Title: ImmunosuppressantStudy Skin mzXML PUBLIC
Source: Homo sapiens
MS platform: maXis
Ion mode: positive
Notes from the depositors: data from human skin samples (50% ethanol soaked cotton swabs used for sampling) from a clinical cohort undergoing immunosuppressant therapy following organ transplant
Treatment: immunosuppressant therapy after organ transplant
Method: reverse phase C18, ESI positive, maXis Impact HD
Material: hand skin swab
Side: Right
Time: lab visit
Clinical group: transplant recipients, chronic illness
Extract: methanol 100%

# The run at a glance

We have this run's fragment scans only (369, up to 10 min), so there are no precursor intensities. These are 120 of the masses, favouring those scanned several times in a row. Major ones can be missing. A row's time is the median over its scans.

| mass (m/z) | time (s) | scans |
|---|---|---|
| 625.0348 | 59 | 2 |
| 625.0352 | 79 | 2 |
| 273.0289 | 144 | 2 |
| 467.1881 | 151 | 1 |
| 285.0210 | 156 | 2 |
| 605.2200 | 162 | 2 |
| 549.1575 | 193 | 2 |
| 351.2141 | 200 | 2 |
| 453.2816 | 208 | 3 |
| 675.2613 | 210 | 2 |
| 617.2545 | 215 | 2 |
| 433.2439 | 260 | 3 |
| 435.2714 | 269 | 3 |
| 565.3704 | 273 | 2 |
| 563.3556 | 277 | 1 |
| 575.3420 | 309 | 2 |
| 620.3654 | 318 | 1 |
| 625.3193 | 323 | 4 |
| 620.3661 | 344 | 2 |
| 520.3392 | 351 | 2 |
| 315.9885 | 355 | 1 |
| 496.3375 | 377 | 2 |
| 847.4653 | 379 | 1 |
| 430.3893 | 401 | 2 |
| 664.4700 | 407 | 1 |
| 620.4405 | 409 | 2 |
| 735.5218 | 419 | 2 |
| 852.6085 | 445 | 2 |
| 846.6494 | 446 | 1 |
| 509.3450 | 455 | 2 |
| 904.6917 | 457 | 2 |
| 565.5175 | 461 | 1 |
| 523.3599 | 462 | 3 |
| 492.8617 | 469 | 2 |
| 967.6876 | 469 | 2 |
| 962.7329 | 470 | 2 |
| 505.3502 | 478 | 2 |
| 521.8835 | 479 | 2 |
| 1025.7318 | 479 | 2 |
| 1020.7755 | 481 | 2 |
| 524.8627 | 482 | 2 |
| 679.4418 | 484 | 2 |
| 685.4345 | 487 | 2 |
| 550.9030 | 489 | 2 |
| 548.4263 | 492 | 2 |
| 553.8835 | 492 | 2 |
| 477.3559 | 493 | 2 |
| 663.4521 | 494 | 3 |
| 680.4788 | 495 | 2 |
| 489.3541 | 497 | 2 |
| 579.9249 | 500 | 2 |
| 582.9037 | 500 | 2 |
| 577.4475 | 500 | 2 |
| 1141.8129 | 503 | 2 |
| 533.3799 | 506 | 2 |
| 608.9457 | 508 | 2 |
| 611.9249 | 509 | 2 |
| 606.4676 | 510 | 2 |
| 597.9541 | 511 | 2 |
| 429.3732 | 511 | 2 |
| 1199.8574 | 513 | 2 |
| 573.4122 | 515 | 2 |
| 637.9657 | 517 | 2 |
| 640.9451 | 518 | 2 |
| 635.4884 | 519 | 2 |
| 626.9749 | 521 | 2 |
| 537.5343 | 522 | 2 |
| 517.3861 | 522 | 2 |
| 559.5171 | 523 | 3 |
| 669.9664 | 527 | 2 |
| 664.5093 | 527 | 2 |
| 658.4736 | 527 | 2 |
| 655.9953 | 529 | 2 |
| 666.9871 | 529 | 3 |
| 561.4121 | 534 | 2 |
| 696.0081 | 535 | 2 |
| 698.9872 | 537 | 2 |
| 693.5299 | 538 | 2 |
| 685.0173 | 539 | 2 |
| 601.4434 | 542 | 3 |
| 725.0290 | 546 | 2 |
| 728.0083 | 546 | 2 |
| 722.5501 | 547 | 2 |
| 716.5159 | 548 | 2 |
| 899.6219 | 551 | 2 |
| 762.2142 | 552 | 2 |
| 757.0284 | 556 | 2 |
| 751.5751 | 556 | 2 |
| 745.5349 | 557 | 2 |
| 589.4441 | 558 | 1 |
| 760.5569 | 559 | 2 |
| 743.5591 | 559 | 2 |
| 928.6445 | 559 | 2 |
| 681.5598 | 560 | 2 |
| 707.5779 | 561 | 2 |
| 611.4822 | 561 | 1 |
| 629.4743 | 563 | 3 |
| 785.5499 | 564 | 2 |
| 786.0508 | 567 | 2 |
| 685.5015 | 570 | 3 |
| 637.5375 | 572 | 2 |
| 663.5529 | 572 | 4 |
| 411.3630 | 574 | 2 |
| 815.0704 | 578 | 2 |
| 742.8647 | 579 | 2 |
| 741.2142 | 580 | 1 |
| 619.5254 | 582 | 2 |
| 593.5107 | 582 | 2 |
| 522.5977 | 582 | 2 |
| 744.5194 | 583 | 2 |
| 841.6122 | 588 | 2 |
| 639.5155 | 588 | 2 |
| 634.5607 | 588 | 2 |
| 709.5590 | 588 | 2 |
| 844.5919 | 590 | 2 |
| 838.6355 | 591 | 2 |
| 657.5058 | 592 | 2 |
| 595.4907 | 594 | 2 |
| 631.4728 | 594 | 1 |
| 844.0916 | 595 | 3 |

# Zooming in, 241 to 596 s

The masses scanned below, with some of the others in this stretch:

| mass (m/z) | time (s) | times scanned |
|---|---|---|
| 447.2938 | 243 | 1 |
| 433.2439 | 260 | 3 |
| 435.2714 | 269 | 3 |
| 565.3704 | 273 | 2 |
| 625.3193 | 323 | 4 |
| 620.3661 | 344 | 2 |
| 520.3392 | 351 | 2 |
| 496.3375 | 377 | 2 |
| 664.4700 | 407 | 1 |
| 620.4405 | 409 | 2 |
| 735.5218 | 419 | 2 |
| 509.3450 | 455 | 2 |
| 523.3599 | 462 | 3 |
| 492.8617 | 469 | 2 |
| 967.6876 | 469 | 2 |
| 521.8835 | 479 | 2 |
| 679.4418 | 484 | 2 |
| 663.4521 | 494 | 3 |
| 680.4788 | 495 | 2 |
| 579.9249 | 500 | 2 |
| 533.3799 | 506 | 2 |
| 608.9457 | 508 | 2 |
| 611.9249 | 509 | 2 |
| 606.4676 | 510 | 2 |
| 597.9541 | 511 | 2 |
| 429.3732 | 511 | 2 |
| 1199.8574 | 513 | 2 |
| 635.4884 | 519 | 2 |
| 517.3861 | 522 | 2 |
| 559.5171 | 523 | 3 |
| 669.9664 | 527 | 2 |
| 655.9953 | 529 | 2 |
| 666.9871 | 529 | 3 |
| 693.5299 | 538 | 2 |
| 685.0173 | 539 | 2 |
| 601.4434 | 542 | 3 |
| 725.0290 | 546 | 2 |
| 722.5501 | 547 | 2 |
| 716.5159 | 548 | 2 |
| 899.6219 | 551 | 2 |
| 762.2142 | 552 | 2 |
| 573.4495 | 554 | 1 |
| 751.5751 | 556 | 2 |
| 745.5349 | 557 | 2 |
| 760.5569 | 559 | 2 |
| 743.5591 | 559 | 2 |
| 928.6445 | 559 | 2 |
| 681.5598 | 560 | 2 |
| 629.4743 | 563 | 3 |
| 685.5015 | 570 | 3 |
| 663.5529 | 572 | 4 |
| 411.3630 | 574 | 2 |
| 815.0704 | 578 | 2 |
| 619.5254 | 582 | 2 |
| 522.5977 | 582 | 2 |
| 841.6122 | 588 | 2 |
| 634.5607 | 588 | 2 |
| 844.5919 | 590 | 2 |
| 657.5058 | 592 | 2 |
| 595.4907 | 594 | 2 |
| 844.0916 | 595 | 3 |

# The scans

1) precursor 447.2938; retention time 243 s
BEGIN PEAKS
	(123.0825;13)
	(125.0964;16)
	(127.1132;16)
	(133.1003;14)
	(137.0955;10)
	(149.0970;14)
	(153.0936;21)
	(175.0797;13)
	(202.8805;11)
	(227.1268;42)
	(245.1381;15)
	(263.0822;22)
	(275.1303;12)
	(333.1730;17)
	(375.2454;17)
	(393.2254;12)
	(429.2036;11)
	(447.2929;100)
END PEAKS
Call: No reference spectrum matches. No formula scored well. Low-mass fragments fit 149.0970 C10H13O+, 125.0964 C8H13O+.

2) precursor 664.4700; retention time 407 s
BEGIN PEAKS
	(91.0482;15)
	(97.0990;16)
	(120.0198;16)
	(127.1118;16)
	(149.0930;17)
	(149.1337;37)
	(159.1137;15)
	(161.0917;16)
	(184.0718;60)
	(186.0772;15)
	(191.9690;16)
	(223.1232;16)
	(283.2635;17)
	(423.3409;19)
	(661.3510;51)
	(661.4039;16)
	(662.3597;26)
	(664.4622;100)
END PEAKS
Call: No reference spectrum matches. No formula scored well. Low-mass fragments fit 161.0917 C6H13N2O3+.

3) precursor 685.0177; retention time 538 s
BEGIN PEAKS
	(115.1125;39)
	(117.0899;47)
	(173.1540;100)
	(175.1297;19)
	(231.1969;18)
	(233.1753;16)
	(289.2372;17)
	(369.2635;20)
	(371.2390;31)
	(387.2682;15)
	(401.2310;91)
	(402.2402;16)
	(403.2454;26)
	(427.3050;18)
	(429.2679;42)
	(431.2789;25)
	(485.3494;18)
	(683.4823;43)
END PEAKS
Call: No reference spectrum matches. No formula scored well. Low-mass fragments fit 115.1125 C7H15O+.

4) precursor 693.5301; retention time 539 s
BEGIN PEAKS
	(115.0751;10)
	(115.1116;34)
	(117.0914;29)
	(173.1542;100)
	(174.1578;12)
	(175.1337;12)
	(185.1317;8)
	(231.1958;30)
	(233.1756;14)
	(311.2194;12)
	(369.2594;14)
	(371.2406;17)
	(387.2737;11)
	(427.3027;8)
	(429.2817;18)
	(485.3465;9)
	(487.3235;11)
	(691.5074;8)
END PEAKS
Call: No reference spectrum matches. No formula scored well. Low-mass fragments fit 173.1542 C10H21O2+, 117.0914 C6H13O2+.

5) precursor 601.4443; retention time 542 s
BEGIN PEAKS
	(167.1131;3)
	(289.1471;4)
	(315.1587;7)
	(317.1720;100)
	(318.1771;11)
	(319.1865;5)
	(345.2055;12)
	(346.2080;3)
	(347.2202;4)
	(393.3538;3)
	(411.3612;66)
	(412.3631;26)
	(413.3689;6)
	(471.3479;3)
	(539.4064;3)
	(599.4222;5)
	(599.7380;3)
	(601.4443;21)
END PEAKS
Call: Ion formula probably C37H61O6+. This scan alone may not settle the call.

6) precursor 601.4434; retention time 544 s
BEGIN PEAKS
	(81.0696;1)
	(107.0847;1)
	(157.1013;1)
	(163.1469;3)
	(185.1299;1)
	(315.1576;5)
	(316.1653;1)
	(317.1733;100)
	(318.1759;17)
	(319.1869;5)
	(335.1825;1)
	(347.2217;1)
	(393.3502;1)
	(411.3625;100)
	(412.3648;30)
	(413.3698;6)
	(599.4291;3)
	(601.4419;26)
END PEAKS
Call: Ion formula probably C37H61O6+. This scan alone may not settle the call.

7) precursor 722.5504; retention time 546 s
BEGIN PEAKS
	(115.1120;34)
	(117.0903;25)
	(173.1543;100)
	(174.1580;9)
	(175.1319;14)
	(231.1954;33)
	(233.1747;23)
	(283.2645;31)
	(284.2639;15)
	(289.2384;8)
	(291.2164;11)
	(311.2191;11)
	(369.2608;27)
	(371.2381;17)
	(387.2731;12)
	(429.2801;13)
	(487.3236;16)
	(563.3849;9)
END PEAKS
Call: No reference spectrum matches. Ranked ion formulas (unconfirmed): C37H76N3O10+ 0.09. Low-mass fragments fit 173.1543 C10H21O2+.

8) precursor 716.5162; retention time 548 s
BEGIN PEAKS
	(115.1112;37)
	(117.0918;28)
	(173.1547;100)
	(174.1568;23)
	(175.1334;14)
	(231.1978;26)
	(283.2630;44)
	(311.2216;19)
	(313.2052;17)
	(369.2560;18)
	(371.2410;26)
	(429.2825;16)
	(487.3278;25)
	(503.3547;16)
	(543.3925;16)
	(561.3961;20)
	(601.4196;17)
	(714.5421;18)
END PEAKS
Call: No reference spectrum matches. No formula scored well. Low-mass fragments fit 173.1547 C10H21O2+, 117.0918 C6H13O2+.

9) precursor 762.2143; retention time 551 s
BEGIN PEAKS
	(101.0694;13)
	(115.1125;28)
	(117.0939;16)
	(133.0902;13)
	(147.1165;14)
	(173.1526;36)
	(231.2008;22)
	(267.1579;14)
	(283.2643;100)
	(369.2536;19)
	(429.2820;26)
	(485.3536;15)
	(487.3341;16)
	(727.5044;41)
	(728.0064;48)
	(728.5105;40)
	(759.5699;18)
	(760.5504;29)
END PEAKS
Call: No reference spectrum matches. No formula scored well. Low-mass fragments fit 147.1165 C11H15+, 115.1125 C7H15O+.

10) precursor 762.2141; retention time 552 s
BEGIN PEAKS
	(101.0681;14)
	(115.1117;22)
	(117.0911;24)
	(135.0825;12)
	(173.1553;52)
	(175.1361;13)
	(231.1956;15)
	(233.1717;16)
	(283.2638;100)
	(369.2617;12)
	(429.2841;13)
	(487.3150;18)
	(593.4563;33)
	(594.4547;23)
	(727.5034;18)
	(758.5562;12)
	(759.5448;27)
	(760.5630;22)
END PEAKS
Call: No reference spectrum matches. No formula scored well.

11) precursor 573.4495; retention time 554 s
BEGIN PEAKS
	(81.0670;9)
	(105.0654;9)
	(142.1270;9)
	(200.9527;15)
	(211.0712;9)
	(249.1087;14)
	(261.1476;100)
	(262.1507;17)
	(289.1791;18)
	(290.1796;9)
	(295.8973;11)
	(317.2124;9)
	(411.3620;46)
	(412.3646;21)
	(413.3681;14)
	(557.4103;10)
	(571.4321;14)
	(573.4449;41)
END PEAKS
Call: Ion formula probably C36H61O5+. This scan alone may not settle the call.

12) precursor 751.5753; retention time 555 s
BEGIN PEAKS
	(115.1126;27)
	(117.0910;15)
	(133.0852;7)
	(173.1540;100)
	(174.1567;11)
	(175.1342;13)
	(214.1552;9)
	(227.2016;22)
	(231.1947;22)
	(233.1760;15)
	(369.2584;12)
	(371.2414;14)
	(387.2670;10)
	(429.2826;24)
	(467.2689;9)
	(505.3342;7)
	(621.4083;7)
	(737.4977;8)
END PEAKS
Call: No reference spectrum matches. Ranked ion formulas (unconfirmed): C44H79O9+ 0.12. Low-mass fragments fit 115.1126 C7H15O+.

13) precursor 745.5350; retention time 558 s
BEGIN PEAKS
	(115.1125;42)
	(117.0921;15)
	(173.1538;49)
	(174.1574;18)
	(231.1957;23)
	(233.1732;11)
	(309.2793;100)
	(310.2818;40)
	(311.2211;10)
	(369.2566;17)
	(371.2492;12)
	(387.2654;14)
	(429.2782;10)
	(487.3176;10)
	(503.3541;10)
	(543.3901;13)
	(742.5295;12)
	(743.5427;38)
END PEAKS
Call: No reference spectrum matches. No formula scored well. Low-mass fragments fit 117.0921 C6H13O2+, 115.1125 C7H15O+.

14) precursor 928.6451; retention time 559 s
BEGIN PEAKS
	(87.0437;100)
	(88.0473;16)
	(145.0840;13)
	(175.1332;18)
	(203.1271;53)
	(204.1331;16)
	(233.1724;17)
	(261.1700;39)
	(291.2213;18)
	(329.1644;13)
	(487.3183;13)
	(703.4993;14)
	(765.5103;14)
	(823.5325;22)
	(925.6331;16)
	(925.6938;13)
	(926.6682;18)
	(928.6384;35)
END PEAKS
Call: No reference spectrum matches. No formula scored well. Low-mass fragments fit 87.0437 C4H7O2+.

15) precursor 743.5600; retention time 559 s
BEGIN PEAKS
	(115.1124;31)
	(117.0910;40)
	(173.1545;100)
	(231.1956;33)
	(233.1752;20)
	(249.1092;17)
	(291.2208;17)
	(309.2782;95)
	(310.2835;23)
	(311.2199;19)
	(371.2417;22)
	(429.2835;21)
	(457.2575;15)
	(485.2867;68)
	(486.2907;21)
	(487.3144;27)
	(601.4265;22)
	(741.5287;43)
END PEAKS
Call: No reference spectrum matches. No formula scored well. Low-mass fragments fit 173.1545 C10H21O2+, 115.1124 C7H15O+.

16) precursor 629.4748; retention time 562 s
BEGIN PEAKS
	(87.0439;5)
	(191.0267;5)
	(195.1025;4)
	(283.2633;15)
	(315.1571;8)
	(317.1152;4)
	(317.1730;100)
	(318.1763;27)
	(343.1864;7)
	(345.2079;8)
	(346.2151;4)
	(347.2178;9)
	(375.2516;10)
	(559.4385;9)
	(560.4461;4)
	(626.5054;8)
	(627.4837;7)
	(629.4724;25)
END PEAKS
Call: Ion C37H66NaO6+, likely [M+Na]+ of C37H66O6; structure open. Another ion of the same compound would help confirm this.

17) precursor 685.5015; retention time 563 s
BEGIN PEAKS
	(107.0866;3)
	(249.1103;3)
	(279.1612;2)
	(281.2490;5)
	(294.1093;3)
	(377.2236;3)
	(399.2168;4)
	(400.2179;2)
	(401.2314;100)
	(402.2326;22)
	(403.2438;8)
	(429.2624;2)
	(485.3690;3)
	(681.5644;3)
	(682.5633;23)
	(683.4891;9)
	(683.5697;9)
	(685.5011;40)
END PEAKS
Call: Ion formula probably C40H70NaO7+.

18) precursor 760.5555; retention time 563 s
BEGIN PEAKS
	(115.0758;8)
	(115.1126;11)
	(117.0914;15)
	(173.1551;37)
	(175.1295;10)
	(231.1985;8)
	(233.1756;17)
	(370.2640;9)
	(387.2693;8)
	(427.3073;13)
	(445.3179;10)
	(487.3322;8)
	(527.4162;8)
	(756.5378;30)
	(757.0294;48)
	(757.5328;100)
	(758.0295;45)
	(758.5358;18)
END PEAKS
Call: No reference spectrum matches. No formula scored well. Low-mass fragments fit 117.0914 C6H13O2+, 115.1126 C7H15O+, 115.0758 C6H11O2+.

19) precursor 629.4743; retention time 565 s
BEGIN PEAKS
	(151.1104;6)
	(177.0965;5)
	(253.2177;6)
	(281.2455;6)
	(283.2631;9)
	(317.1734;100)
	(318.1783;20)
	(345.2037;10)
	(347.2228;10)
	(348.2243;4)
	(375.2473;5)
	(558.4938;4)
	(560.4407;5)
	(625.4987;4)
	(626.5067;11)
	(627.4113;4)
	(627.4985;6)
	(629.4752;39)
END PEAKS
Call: Ion formula probably C37H66NaO6+. Another ion of the same compound would help confirm this.

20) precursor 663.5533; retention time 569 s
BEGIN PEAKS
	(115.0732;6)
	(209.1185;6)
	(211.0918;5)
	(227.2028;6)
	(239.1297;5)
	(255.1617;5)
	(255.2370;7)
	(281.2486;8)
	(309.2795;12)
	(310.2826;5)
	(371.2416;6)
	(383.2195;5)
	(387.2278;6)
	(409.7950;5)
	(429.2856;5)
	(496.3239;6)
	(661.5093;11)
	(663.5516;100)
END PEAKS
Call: Ion formula probably C41H75O6+. This scan alone may not settle the call.

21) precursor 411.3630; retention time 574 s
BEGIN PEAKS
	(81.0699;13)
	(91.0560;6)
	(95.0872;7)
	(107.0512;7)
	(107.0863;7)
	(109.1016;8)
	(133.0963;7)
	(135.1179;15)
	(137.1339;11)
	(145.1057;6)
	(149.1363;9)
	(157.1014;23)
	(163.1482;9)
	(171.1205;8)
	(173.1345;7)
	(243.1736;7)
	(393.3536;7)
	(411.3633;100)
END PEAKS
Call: Ion formula C29H47O+; adduct and structure open.

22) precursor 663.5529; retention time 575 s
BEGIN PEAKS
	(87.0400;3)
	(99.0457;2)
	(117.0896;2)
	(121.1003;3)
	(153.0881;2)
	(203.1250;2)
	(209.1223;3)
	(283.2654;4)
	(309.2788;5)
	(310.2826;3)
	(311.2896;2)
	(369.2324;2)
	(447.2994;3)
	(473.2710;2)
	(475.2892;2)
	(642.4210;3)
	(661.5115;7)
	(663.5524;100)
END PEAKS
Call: Ion formula probably C41H75O6+. This scan alone may not settle the call.

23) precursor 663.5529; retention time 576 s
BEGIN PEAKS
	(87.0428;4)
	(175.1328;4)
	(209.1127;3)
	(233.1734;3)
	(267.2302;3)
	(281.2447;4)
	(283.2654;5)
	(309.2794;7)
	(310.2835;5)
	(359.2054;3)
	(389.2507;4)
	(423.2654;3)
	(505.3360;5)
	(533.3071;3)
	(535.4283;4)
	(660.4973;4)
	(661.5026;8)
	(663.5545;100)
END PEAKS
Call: Ion formula probably C41H75O6+. This scan alone may not settle the call.

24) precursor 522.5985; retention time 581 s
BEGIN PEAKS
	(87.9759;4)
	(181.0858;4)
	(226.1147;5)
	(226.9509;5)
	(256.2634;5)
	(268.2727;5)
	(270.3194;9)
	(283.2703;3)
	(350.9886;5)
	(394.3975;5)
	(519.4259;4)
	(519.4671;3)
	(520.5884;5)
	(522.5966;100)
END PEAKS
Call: Ion formula C36H76N+; adduct and structure open. This scan alone may not settle the call.

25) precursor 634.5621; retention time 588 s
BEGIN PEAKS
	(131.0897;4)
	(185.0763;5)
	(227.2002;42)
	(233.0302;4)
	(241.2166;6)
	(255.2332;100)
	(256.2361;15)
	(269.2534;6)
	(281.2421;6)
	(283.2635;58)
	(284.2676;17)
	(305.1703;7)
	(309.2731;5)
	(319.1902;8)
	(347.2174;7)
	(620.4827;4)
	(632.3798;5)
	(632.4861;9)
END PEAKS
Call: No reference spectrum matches. Ranked ion formulas (unconfirmed): C36H76NO7+ 0.34.

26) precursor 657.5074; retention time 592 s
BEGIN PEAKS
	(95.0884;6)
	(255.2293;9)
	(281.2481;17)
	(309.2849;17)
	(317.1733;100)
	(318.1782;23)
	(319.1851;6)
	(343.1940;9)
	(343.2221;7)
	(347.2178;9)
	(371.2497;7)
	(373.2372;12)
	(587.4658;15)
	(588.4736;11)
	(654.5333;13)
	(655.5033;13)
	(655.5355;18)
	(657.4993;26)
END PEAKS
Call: Ion formula probably C36H74KO7+. Another ion of the same compound would help confirm this.

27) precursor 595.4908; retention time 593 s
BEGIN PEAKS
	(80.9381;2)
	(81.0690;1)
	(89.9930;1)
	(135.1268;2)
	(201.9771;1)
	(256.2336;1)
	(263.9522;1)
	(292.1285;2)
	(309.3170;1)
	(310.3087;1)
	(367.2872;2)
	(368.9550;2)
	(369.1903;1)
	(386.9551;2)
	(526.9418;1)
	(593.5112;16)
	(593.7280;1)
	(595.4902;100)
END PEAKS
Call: Ion formula probably C34H68NaO6+. Another ion of the same compound would help confirm this.

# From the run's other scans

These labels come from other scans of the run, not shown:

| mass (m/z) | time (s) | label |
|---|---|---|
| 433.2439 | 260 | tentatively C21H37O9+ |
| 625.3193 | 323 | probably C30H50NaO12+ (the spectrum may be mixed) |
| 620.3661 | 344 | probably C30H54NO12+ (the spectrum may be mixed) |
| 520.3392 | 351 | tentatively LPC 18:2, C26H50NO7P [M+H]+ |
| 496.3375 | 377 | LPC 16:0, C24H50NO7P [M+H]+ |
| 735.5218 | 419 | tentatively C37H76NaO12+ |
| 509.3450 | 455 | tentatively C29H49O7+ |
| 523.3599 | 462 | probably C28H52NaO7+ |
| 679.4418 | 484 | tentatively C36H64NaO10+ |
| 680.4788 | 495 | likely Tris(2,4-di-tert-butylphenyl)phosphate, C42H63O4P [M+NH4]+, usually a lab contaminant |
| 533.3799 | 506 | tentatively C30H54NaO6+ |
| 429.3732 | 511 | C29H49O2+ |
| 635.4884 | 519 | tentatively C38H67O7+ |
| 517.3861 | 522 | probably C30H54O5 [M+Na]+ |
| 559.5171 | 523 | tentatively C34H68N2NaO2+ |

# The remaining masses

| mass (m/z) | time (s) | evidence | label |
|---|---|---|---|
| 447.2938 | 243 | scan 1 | unlabelled |
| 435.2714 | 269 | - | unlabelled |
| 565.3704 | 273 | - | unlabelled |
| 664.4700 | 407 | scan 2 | unlabelled |
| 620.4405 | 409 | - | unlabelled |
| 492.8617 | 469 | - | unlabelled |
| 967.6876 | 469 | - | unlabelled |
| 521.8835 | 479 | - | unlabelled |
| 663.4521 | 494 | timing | probably [M+H]+ of the molecule that gives 680.4788 (likely Tris(2,4-di-tert-butylphenyl)phosphate), usually a lab contaminant |
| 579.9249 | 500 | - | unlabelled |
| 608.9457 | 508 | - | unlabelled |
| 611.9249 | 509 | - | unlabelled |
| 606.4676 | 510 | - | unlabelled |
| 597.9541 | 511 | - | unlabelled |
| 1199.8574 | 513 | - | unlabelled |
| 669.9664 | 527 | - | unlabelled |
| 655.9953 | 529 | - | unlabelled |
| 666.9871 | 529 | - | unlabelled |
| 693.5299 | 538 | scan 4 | unlabelled |
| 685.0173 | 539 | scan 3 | unlabelled |
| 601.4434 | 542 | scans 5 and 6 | tentatively C37H61O6+ |
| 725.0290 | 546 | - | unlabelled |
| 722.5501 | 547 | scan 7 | unlabelled |
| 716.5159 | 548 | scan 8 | unlabelled |
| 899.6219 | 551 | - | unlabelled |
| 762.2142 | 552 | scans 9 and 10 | unlabelled |
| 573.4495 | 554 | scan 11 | tentatively C36H61O5+ |
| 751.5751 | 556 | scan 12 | unlabelled |
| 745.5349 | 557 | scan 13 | unlabelled |
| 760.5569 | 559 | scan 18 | unlabelled |
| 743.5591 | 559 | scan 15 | unlabelled |
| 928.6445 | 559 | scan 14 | unlabelled |
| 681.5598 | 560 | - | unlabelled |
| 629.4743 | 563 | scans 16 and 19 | probably C37H66O6 [M+Na]+ |
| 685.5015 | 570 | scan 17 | tentatively C40H70NaO7+ |
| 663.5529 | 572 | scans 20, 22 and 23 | tentatively C41H75O6+ |
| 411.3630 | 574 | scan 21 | probably C29H47O+ |
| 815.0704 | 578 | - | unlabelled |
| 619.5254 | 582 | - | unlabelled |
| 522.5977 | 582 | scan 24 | probably C36H76N+ |
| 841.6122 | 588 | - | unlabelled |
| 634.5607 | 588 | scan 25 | unlabelled |
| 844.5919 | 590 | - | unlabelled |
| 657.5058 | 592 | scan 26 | tentatively C36H74KO7+ |
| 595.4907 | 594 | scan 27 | tentatively C34H68NaO6+ |
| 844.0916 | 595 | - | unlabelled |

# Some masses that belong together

- At 495 s, 2 masses probably come from one molecule, likely Tris(2,4-di-tert-butylphenyl)phosphate (C42H63O4P), usually a lab contaminant: 680.4788 [M+NH4]+ and 663.4521 [M+H]+.